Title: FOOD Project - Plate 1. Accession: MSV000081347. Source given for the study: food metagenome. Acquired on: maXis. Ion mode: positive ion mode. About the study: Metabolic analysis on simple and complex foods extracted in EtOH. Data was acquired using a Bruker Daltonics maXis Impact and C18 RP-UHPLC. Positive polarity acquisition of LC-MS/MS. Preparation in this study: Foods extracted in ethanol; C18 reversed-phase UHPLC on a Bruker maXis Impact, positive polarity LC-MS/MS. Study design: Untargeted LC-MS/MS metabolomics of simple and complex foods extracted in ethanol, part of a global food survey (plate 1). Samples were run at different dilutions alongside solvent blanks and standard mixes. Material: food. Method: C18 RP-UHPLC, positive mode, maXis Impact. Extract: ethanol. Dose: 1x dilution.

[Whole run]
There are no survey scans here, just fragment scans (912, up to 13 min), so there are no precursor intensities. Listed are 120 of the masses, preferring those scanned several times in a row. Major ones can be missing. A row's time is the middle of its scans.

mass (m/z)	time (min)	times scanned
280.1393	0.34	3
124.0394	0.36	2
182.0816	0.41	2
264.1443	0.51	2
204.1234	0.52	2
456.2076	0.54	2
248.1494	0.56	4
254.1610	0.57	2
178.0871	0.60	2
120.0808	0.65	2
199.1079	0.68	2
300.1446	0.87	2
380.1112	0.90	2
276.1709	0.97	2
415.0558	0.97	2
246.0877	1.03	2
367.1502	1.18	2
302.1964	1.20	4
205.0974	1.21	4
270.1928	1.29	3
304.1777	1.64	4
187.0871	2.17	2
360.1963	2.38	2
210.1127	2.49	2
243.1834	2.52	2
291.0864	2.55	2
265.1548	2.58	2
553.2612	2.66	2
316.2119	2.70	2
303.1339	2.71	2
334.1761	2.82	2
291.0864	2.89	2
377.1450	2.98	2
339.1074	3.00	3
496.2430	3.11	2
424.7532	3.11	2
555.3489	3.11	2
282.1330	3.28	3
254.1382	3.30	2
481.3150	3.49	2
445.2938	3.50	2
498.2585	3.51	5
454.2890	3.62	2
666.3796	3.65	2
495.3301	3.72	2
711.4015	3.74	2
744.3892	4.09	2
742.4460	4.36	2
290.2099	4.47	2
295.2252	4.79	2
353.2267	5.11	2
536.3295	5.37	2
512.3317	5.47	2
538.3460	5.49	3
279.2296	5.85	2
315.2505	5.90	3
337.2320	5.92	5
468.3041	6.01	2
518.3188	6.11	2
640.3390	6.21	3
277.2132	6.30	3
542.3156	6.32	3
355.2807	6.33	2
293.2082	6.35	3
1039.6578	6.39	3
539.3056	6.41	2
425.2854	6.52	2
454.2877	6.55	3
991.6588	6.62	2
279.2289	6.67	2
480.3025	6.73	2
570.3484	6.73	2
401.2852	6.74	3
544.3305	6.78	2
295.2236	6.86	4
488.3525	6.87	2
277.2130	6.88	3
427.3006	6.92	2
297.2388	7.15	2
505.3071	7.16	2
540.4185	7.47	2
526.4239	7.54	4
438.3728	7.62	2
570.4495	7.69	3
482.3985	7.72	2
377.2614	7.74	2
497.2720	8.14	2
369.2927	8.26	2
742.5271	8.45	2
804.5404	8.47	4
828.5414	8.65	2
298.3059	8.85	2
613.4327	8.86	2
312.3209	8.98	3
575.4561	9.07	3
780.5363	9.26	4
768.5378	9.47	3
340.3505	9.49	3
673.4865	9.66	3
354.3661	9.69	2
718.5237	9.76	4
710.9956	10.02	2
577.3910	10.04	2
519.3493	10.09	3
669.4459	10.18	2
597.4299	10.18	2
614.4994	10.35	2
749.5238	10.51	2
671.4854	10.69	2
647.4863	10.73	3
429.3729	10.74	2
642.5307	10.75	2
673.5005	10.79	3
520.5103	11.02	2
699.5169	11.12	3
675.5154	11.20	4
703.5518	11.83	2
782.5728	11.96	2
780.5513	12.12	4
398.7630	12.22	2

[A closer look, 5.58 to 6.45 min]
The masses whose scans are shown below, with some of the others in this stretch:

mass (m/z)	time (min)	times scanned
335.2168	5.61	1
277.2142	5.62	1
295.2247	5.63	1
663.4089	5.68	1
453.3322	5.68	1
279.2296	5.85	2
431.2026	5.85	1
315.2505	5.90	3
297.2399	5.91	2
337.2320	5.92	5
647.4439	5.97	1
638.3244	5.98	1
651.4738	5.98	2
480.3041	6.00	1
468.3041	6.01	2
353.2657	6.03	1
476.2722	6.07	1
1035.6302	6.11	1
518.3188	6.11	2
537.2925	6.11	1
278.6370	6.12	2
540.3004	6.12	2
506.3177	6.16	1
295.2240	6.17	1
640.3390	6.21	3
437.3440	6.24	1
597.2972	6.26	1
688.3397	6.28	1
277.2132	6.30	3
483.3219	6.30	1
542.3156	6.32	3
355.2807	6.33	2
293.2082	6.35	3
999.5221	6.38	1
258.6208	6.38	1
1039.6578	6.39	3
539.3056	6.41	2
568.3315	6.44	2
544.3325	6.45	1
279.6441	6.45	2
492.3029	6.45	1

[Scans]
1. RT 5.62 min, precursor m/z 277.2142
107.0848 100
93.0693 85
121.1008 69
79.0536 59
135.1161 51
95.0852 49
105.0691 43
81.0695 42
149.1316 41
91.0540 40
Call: Composition C18H29O2+; not identified further.
Peak formulas, by exact mass:
79.0536 C6H7+
81.0695 C6H9+
91.0540 C7H7+
93.0693 C7H9+
95.0852 C7H11+
105.0691 C8H9+
107.0848 C8H11+
121.1008 C9H13+
135.1161 C10H15+
149.1316 C11H17+

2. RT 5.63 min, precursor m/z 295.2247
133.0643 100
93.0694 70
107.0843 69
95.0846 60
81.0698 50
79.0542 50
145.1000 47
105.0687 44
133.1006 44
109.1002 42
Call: Likely formula C18H30O3 ([M+H]+, ion C18H31O3+).
Peak formulas, by exact mass:
79.0542 C6H7+
81.0698 C6H9+
93.0694 C7H9+
95.0846 C7H11+
105.0687 C8H9+
107.0843 C8H11+
109.1002 C8H13+
133.0643 C9H9O+
133.1006 C10H13+
145.1000 C11H13+

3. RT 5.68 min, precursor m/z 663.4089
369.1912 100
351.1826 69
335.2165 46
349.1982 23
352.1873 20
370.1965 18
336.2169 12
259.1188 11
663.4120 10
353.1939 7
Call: Best ion formula, uncertain: C37H59O10+. Another ion of the same compound would help confirm this.
Peak formulas, by exact mass:
259.1188 C12H19O6+
349.1982 C20H29O5+
351.1826 C19H27O6+
353.1939 C19H29O6+
369.1912 C19H29O7+
663.4120 C37H59O10+ precursor

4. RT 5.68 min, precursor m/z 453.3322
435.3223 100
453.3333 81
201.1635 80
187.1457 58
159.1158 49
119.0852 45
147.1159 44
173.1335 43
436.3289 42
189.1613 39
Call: Likely formula C30H46O4 ([M+H-H2O]+, ion C30H45O3+). Likely class: Prenol lipids. This scan alone may not settle the call.
Structure candidates, most likely first:
0.18 C=C(C)C1CCC2(C(=O)O)CCC3(C)C(CCC4C5(C)CCC(=O)C(C)(C)C5C(O)CC43C)C12 as [M+H-H2O]+
0.04 CC1CCC23CCC4(C)C5(C)CCC6C(C)(C)C(=O)CCC6(C)C5C=CC4(OC2=O)C3C1C as [M+H]+
0.03 Lantanolic acid, CC1(C)CCC2(C(=O)O)CCC3(C)C(=CCC4C56CCC(O)(OC5)C(C)(C)C6CCC43C)C2C1 as [M+H-H2O]+
0.75 none of these
Peak formulas, by exact mass:
119.0852 C9H11+
147.1159 C11H15+
159.1158 C12H15+
173.1335 C13H17+
187.1457 C14H19+
189.1613 C14H21+
201.1635 C15H21+
435.3223 C30H43O2+ loss of H2O
453.3333 C30H45O3+ precursor

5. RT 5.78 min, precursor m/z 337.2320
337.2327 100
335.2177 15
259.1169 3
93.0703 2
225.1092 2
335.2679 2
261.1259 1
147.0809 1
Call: Best ion formula, uncertain: C18H34NaO4+. This scan alone may not settle the call.

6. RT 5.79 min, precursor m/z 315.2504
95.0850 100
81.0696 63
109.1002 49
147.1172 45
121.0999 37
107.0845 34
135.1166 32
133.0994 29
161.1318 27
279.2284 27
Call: Best ion formula, uncertain: C18H35O4+. This scan alone may not settle the call.
Peak formulas, by exact mass:
81.0696 C6H9+
95.0850 C7H11+
107.0845 C8H11+
109.1002 C8H13+
121.0999 C9H13+
133.0994 C10H13+
135.1166 C10H15+
147.1172 C11H15+
161.1318 C12H17+
279.2284 C18H31O2+ loss of 2 H2O

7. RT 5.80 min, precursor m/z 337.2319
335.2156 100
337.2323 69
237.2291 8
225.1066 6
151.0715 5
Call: Best ion formula, uncertain: C18H34NaO4+. This scan alone may not settle the call.

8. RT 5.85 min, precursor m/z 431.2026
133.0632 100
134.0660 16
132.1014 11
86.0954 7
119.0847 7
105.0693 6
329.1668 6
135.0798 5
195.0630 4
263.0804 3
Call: Likely formula C24H30O7 ([M+H]+, ion C24H31O7+). Likely class: Benzene and substituted derivatives.
Peak formulas, by exact mass:
105.0693 C8H9+
119.0847 C9H11+
133.0632 C9H9O+
135.0798 C9H11O+

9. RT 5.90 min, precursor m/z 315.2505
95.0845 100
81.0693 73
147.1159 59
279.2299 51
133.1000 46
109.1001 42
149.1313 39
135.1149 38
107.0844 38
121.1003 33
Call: Likely formula C18H34O4 ([M+H]+, ion C18H35O4+).
Structure candidates for C18H34O4 [M+H]+, most likely first:
0.10 18-hydroxy-(9,10)-epoxy-octadecanoate, O=C(O)CCCCCCCC1OC1CCCCCCCCO
0.90 none of these
Peak formulas, by exact mass:
81.0693 C6H9+
95.0845 C7H11+
107.0844 C8H11+
109.1001 C8H13+
121.1003 C9H13+
133.1000 C10H13+
135.1149 C10H15+
147.1159 C11H15+
149.1313 C11H17+
279.2299 C18H31O2+ loss of 2 H2O

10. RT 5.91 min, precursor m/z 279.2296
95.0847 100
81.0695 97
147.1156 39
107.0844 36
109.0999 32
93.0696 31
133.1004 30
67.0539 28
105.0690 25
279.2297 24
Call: Elutes with scan 9, and together they fit one molecule, C18H34O4, as [M+H]+ there and [M+H-2H2O]+ here. From this scan alone: Likely the lipid FA 18:3 (C18H30O2, [M+H]+).
Peak formulas, by exact mass:
67.0539 C5H7+
81.0695 C6H9+
93.0696 C7H9+
95.0847 C7H11+
105.0690 C8H9+
107.0844 C8H11+
109.0999 C8H13+
133.1004 C10H13+
147.1156 C11H15+
279.2297 C18H31O2+ precursor

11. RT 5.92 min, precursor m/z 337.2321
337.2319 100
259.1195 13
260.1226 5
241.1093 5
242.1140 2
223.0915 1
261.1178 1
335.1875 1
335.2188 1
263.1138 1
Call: Comes out with scan 9, and together they fit one molecule, C18H34O4, as [M+H]+ there and [M+Na]+ here. That would make the ion C18H34NaO4+.

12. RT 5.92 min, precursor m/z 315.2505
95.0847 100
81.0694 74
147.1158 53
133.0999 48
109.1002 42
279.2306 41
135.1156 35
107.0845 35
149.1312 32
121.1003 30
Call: Best ion formula, uncertain: C18H35O4+. Another ion of the same compound would help confirm this.
Peak formulas, by exact mass:
81.0694 C6H9+
95.0847 C7H11+
107.0845 C8H11+
109.1002 C8H13+
121.1003 C9H13+
133.0999 C10H13+
135.1156 C10H15+
147.1158 C11H15+
149.1312 C11H17+
279.2306 C18H31O2+ loss of 2 H2O

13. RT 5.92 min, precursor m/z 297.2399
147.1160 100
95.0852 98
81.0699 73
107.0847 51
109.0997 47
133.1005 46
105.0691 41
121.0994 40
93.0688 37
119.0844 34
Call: Comes out with scan 9, and together they fit one molecule, C18H34O4, as [M+H]+ there and [M+H-H2O]+ here. That would make the ion C18H33O3+.
Peak formulas, by exact mass:
81.0699 C6H9+
93.0688 C7H9+
95.0852 C7H11+
105.0691 C8H9+
107.0847 C8H11+
109.0997 C8H13+
119.0844 C9H11+
121.0994 C9H13+
133.1005 C10H13+
147.1160 C11H15+

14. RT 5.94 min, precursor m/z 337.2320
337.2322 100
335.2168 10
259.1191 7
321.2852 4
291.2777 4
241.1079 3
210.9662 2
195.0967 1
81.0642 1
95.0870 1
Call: Comes out with scan 9, and together they fit one molecule, C18H34O4, as [M+H]+ there and [M+Na]+ here. So this ion is probably C18H34NaO4+.

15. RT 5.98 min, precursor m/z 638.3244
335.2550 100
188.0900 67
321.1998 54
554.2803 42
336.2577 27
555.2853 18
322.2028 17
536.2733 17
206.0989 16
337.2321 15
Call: [M+H]+ of C29H52NO12P; a weak lead is Hexosyl LPE 18:3, CCC=CCC=CCC=CCCCCCCCC(=O)OC(CO)COP(=O)(O)OCCNC1OC(CO)C(O)C(O)C1O or something close to it. Likely class: Glycerophospholipids.
Structure candidates for C29H52NO12P [M+H]+, most likely first:
0.19 Hexosyl LPE 18:3, CCC=CCC=CCC=CCCCCCCCC(=O)OC(CO)COP(=O)(O)OCCNC1OC(CO)C(O)C(O)C1O
0.07 CCC=CCC=CCC=CCCCCCCCC(=O)OCC(O)COP(=O)(O)OCCNCC1(O)OCC(O)C(O)C1O (in silico)
0.04 CCC=CCC=CCC=CCCCCCCCC(=O)OC(CO)COP(=O)(O)OCCNCC1(O)OCC(O)C(O)C1O (in silico)
0.70 none of these
Peak formulas, by exact mass:
188.0900 C8H14NO4+
335.2550 C21H35O3+
554.2803 C28H45NO8P+

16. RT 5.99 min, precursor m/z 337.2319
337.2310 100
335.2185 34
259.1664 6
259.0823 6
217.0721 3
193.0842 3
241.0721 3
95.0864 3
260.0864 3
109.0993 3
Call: Comes out with scan 9, and together they fit one molecule, C18H34O4, as [M+H]+ there and [M+Na]+ here. So this ion is probably C18H34NaO4+.

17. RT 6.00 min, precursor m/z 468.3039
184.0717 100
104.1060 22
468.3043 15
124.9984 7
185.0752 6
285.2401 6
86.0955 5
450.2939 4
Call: Best ion formula, uncertain: C22H47NO7P+. Likely class: Glycerophospholipids. This scan alone may not settle the call.
Peak formulas, by exact mass:
86.0955 C5H12N+
104.1060 C5H14NO+
124.9984 C2H6O4P+
184.0717 C5H15NO4P+
285.2401 C17H33O3+
468.3043 C22H47NO7P+ precursor

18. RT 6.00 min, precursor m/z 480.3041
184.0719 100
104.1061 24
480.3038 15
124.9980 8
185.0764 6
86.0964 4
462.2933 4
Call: A weak lead: LPC 15:1, C23H46NO7P, [M+H]+. This scan alone may not settle the call.
Peak formulas, by exact mass:
86.0964 C5H12N+
104.1061 C5H14NO+
124.9980 C2H6O4P+
184.0719 C5H15NO4P+
462.2933 C23H45NO6P+ loss of H2O
480.3038 C23H47NO7P+ precursor

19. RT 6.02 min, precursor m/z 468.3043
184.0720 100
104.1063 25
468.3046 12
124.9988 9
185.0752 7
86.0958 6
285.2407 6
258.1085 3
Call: Best ion formula, uncertain: C22H47NO7P+. This scan alone may not settle the call.
Peak formulas, by exact mass:
86.0958 C5H12N+
104.1063 C5H14NO+
124.9988 C2H6O4P+
184.0720 C5H15NO4P+
285.2407 C17H33O3+
468.3046 C22H47NO7P+ precursor

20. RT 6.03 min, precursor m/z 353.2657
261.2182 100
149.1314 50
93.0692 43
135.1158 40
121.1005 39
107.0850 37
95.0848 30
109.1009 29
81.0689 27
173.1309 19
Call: A weak lead: MG 18:3, C21H36O4, [M+H]+. This scan alone may not settle the call.
Peak formulas, by exact mass:
81.0689 C6H9+
93.0692 C7H9+
95.0848 C7H11+
107.0850 C8H11+
109.1009 C8H13+
121.1005 C9H13+
135.1158 C10H15+
149.1314 C11H17+
173.1309 C13H17+
261.2182 C18H29O+ loss of C3H8O3

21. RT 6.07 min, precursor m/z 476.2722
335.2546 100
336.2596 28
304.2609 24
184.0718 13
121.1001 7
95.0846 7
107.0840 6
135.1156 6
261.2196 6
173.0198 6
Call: Composition C23H43NO7P+; not identified further. Likely class: Glycerophospholipids.
Peak formulas, by exact mass:
95.0846 C7H11+
107.0840 C8H11+
121.1001 C9H13+
135.1156 C10H15+
173.0198 C3H10O6P+
184.0718 C5H15NO4P+
261.2196 C18H29O+
304.2609 C20H34NO+
335.2546 C21H35O3+

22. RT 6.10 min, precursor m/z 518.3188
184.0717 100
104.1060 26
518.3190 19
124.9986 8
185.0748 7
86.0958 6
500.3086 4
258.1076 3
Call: Likely formula C26H48NO7P ([M+H]+, ion C26H49NO7P+). Likely class: Glycerophospholipids.
Peak formulas, by exact mass:
86.0958 C5H12N+
104.1060 C5H14NO+
124.9986 C2H6O4P+
184.0717 C5H15NO4P+
518.3190 C26H49NO7P+ precursor

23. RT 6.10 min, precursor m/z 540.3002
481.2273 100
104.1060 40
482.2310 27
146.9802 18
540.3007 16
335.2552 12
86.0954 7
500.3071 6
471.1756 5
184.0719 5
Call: Elutes with scan 22, and together they fit one molecule, C26H48NO7P, as [M+H]+ there and [M+Na]+ here. That would make the ion C26H48NNaO7P+.
Peak formulas, by exact mass:
86.0954 C5H12N+
104.1060 C5H14NO+
146.9802 C2H5NaO4P+
481.2273 C23H39NaO7P+ loss of C3H9N

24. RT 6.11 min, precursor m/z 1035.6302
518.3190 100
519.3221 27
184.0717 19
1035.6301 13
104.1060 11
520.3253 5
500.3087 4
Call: Elutes with scan 22, and together they fit one molecule, C26H48NO7P, as [M+H]+ there and [2M+H]+ here. A weak lead: LPC 18:3, C26H48NO7P, [2M+H]+. Another ion of the same compound would help confirm this.
Peak formulas, by exact mass:
104.1060 C5H14NO+
184.0717 C5H15NO4P+
1035.6301 C52H97N2O14P2+ precursor

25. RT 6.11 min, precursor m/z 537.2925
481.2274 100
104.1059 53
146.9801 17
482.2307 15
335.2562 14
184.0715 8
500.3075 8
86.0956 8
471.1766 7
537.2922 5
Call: Best ion formula, uncertain: C24H46N2O9P+. Another ion of the same compound would help confirm this.
Peak formulas, by exact mass:
86.0956 C5H12N+
104.1059 C5H14NO+
184.0715 C5H15NO4P+
481.2274 C20H38N2O9P+ loss of C4H8
537.2922 C24H46N2O9P+ precursor

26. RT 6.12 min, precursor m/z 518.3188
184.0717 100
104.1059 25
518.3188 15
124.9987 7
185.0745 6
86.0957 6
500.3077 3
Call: Comes out with scan 24, and together they fit one molecule, C26H48NO7P, as [2M+H]+ there and [M+H]+ here. That would make the ion C26H49NO7P+.
Peak formulas, by exact mass:
86.0957 C5H12N+
104.1059 C5H14NO+
124.9987 C2H6O4P+
184.0717 C5H15NO4P+
518.3188 C26H49NO7P+ precursor

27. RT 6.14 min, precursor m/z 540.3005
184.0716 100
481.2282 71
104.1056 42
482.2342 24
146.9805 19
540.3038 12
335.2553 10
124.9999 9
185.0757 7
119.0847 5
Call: Appears at about the same time as scan 24, and the two masses fit one molecule, C26H48NO7P, as [2M+H]+ there and [M+Na]+ here. That would make the ion C26H48NNaO7P+.
Peak formulas, by exact mass:
104.1056 C5H14NO+
119.0847 C9H11+
146.9805 C2H5NaO4P+
481.2282 C23H39NaO7P+ loss of C3H9N
540.3038 C26H48NNaO7P+ precursor

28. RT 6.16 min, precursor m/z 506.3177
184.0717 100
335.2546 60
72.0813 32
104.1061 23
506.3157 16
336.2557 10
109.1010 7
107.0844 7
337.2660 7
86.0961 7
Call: A weak lead: LPC 17:2, C25H48NO7P, [M+H]+. This scan alone may not settle the call.
Peak formulas, by exact mass:
72.0813 C4H10N+
86.0961 C5H12N+
104.1061 C5H14NO+
107.0844 C8H11+
109.1010 C8H13+
184.0717 C5H15NO4P+
335.2546 C21H35O3+

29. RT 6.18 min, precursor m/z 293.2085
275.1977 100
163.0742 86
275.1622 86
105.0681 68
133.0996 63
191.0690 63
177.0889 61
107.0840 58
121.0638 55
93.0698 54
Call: Best ion formula, uncertain: C18H29O3+.
Peak formulas, by exact mass:
93.0698 C7H9+
105.0681 C8H9+
107.0840 C8H11+
121.0638 C8H9O+
133.0996 C10H13+
163.0742 C10H11O2+
177.0889 C11H13O2+
275.1977 C18H27O2+ loss of H2O

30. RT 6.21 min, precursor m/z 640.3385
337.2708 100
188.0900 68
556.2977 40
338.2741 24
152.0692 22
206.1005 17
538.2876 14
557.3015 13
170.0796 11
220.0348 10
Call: Likely formula C29H54NO12P ([M+H]+, ion C29H55NO12P+). Likely class: Glycerophospholipids. This scan alone may not settle the call.
Structure candidates for C29H54NO12P [M+H]+, most likely first:
0.15 CCCCCC=CCC=CCCCCCCCC(=O)OC(CO)COP(=O)(O)OCCNCC1(O)OCC(O)C(O)C1O
0.14 CCCCCC=CCC=CCCCCCCCC(=O)OCC(O)COP(=O)(O)OCCNCC1(O)OCC(O)C(O)C1O
0.71 none of these
Peak formulas, by exact mass:
152.0692 C8H10NO2+
170.0796 C8H12NO3+
188.0900 C8H14NO4+
206.1005 C8H16NO5+
220.0348 C7H11NO5P+
337.2708 C21H37O3+
556.2977 C28H47NO8P+

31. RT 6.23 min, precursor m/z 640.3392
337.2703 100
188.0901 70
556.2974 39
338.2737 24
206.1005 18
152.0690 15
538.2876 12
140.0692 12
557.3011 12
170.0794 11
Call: Likely formula C29H54NO12P ([M+H]+, ion C29H55NO12P+). Likely class: Glycerophospholipids. This scan alone may not settle the call.
Structure candidates for C29H54NO12P [M+H]+, most likely first:
0.36 CCCCCC=CCC=CCCCCCCCC(=O)OCC(O)COP(=O)(O)OCCNCC1(O)OCC(O)C(O)C1O
0.22 CCCCCC=CCC=CCCCCCCCC(=O)OC(CO)COP(=O)(O)OCCNCC1(O)OCC(O)C(O)C1O
0.05 Hexosyl LPE 18:2, CCCCCC=CCC=CCCCCCCCC(=O)OC(CO)COP(=O)(O)OCCNC1OC(CO)C(O)C(O)C1O
0.37 none of these
Peak formulas, by exact mass:
140.0692 C7H10NO2+
152.0690 C8H10NO2+
170.0794 C8H12NO3+
188.0901 C8H14NO4+
206.1005 C8H16NO5+
337.2703 C21H37O3+
556.2974 C28H47NO8P+

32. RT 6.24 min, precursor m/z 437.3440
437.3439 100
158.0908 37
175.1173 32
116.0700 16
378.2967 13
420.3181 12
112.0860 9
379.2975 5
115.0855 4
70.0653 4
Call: Likely the lipid FA 18:2 amide of arginine (C24H44N4O3, [M+H]+).
Peak formulas, by exact mass:
70.0653 C4H8N+
112.0860 C5H10N3+
115.0855 C5H11N2O+
116.0700 C5H10NO2+
158.0908 C6H12N3O2+
175.1173 C6H15N4O2+
378.2967 C23H40NO3+ loss of CH5N3
420.3181 C24H42N3O3+ loss of NH3
437.3439 C24H45N4O3+ precursor

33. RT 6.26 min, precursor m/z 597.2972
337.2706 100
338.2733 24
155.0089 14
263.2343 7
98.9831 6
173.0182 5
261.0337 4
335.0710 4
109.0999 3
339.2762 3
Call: A weak lead: LPI 18:2, C27H49O12P, [M+H]+.
Peak formulas, by exact mass:
98.9831 H4O4P+
155.0089 C3H8O5P+
263.2343 C18H31O+
335.0710 C9H20O11P+
337.2706 C21H37O3+

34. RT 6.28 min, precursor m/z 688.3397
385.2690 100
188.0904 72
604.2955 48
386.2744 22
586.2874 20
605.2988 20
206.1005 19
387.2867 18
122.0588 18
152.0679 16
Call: [M+H]+ of C33H54NO12P; a weak lead is CCC=CCC=CCC=CCC=CCC=CCC=CCCC(=O)OC(CO)COP(=O)(O)OCCNCC1(O)OCC(O)C(O)C1O or something close to it.
Structure candidates for C33H54NO12P [M+H]+, most likely first:
0.37 CCC=CCC=CCC=CCC=CCC=CCC=CCCC(=O)OC(CO)COP(=O)(O)OCCNCC1(O)OCC(O)C(O)C1O
0.33 CCC=CCC=CCC=CCC=CCC=CCC=CCCC(=O)OCC(O)COP(=O)(O)OCCNCC1(O)OCC(O)C(O)C1O
0.30 none of these
Peak formulas, by exact mass:
122.0588 C7H8NO+
188.0904 C8H14NO4+
206.1005 C8H16NO5+
387.2867 C25H39O3+
604.2955 C32H47NO8P+

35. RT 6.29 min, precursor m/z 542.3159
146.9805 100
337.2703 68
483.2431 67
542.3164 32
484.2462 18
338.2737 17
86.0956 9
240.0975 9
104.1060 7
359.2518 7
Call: Best ion formula, uncertain: C26H50NNaO7P+. Likely class: Glycerophospholipids.
Peak formulas, by exact mass:
86.0956 C5H12N+
104.1060 C5H14NO+
146.9805 C2H5NaO4P+
483.2431 C23H41NaO7P+ loss of C3H9N
542.3164 C26H50NNaO7P+ precursor

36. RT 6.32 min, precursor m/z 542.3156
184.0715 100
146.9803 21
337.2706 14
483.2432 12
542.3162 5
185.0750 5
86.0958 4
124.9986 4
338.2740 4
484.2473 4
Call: Best ion formula, uncertain: C26H50NNaO7P+. Likely class: Glycerophospholipids.
Peak formulas, by exact mass:
86.0958 C5H12N+
146.9803 C2H5NaO4P+
483.2432 C23H41NaO7P+ loss of C3H9N
542.3162 C26H50NNaO7P+ precursor

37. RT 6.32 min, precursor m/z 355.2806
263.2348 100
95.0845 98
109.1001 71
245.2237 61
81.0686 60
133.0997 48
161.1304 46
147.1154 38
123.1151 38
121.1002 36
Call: Likely formula C21H38O4 ([M+H]+, ion C21H39O4+).
Peak formulas, by exact mass:
81.0686 C6H9+
95.0845 C7H11+
109.1001 C8H13+
121.1002 C9H13+
123.1151 C9H15+
133.0997 C10H13+
147.1154 C11H15+
161.1304 C12H17+
245.2237 C18H29+
263.2348 C18H31O+ loss of C3H8O3

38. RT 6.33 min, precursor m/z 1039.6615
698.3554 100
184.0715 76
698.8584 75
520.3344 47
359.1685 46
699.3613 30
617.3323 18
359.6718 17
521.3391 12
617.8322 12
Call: Best ion formula, uncertain: C52H101N2O14P2+. This scan alone may not settle the call.
Peak formulas, by exact mass:
184.0715 C5H15NO4P+

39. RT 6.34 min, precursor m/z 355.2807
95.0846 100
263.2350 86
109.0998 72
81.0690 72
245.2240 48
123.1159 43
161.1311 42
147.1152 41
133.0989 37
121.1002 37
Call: Likely formula C21H38O4 ([M+H]+, ion C21H39O4+).
Peak formulas, by exact mass:
81.0690 C6H9+
95.0846 C7H11+
109.0998 C8H13+
121.1002 C9H13+
123.1159 C9H15+
133.0989 C10H13+
147.1152 C11H15+
161.1311 C12H17+
245.2240 C18H29+
263.2350 C18H31O+ loss of C3H8O3

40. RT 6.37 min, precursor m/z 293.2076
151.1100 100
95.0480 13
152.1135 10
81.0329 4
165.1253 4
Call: Composition C18H29O3+; not identified further.
Structure candidates for C18H28O3 [M+H]+, most likely first:
0.12 CCCCCc1ccc(C=CCCCCCCC(=O)O)o1 (in silico)
0.88 none of these
Peak formulas, by exact mass:
81.0329 C5H5O+
95.0480 C6H7O+
151.1100 C10H15O+

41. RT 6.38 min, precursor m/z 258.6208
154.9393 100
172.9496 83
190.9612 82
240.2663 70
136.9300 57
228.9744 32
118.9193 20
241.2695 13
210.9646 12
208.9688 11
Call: Reads as inorganic or metal-containing ion.

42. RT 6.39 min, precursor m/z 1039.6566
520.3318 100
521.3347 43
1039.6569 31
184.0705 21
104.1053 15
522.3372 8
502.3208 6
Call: Best ion formula, uncertain: C52H101N2O14P2+. This scan alone may not settle the call. Some main peaks are unassigned, so the spectrum may be mixed.

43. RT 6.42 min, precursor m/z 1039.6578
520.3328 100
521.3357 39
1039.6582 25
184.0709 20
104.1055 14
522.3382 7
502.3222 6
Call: Best ion formula, uncertain: C52H101N2O14P2+. This scan alone may not settle the call. Some main peaks are unassigned, so the spectrum may be mixed.

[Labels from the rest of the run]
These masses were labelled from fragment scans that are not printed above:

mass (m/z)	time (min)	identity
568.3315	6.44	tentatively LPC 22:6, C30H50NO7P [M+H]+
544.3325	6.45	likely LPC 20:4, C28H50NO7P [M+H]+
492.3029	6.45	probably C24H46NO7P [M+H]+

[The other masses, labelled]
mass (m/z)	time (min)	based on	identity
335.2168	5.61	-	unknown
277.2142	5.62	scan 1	C18H29O2+
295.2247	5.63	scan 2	probably C18H30O3 [M+H]+
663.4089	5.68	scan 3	tentatively C37H59O10+
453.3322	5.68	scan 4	probably C30H46O4 [M+H-H2O]+
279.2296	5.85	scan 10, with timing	likely FA 18:3, C18H30O2 [M+H]+, though it may just be [M+H-2H2O]+ of the molecule that gives 315.2505 (C18H34O4)
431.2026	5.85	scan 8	probably C24H30O7 [M+H]+
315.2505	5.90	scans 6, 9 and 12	probably C18H34O4 [M+H]+
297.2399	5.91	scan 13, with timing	probably [M+H-H2O]+ of the molecule that gives 315.2505 (C18H34O4)
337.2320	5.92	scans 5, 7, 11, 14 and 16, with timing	probably [M+Na]+ of the molecule that gives 315.2505 (C18H34O4)
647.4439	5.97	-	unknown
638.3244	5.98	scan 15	tentatively Hexosyl LPE 18:3 or an isomer, C29H52NO12P [M+H]+
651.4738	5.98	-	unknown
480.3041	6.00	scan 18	tentatively LPC 15:1, C23H46NO7P [M+H]+
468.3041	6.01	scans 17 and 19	tentatively C22H47NO7P+
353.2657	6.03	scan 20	tentatively MG 18:3, C21H36O4 [M+H]+
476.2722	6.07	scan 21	C23H43NO7P+
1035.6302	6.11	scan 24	tentatively LPC 18:3, C26H48NO7P [2M+H]+
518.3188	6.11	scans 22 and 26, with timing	probably [M+H]+ of the molecule that gives 1035.6302 (tentatively LPC 18:3)
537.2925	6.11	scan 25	tentatively C24H46N2O9P+
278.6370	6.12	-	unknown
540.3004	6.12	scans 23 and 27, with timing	probably [M+Na]+ of the molecule that gives 1035.6302 (tentatively LPC 18:3)
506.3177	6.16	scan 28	tentatively LPC 17:2, C25H48NO7P [M+H]+
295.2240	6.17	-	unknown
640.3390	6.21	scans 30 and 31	probably C29H54NO12P [M+H]+
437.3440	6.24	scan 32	likely FA 18:2 amide of arginine, C24H44N4O3 [M+H]+
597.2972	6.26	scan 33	tentatively LPI 18:2, C27H49O12P [M+H]+
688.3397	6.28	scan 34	tentatively CCC=CCC=CCC=CCC=CCC=CCC=CCCC(=O)OC(CO)COP(=O)(O)OCCNCC1(O)OCC(O)C(O)C1O or an isomer, C33H54NO12P [M+H]+
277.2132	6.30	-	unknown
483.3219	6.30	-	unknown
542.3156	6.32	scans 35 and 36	tentatively C26H50NNaO7P+
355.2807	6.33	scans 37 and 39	probably C21H38O4 [M+H]+
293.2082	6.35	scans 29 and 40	tentatively C18H29O3+
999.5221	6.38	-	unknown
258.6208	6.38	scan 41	probably an inorganic or metal-containing ion
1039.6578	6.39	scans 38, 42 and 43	tentatively C52H101N2O14P2+
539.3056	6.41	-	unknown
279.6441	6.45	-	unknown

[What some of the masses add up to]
- At 5.90 min, 3 masses probably come from one molecule, C18H34O4: 315.2505 [M+H]+, 337.2320 [M+Na]+ and 297.2399 [M+H-H2O]+.
- At 6.11 min, 3 masses probably come from one molecule, tentatively LPC 18:3 (C26H48NO7P): 1035.6302 [2M+H]+, 518.3188 [M+H]+ and 540.3004 [M+Na]+.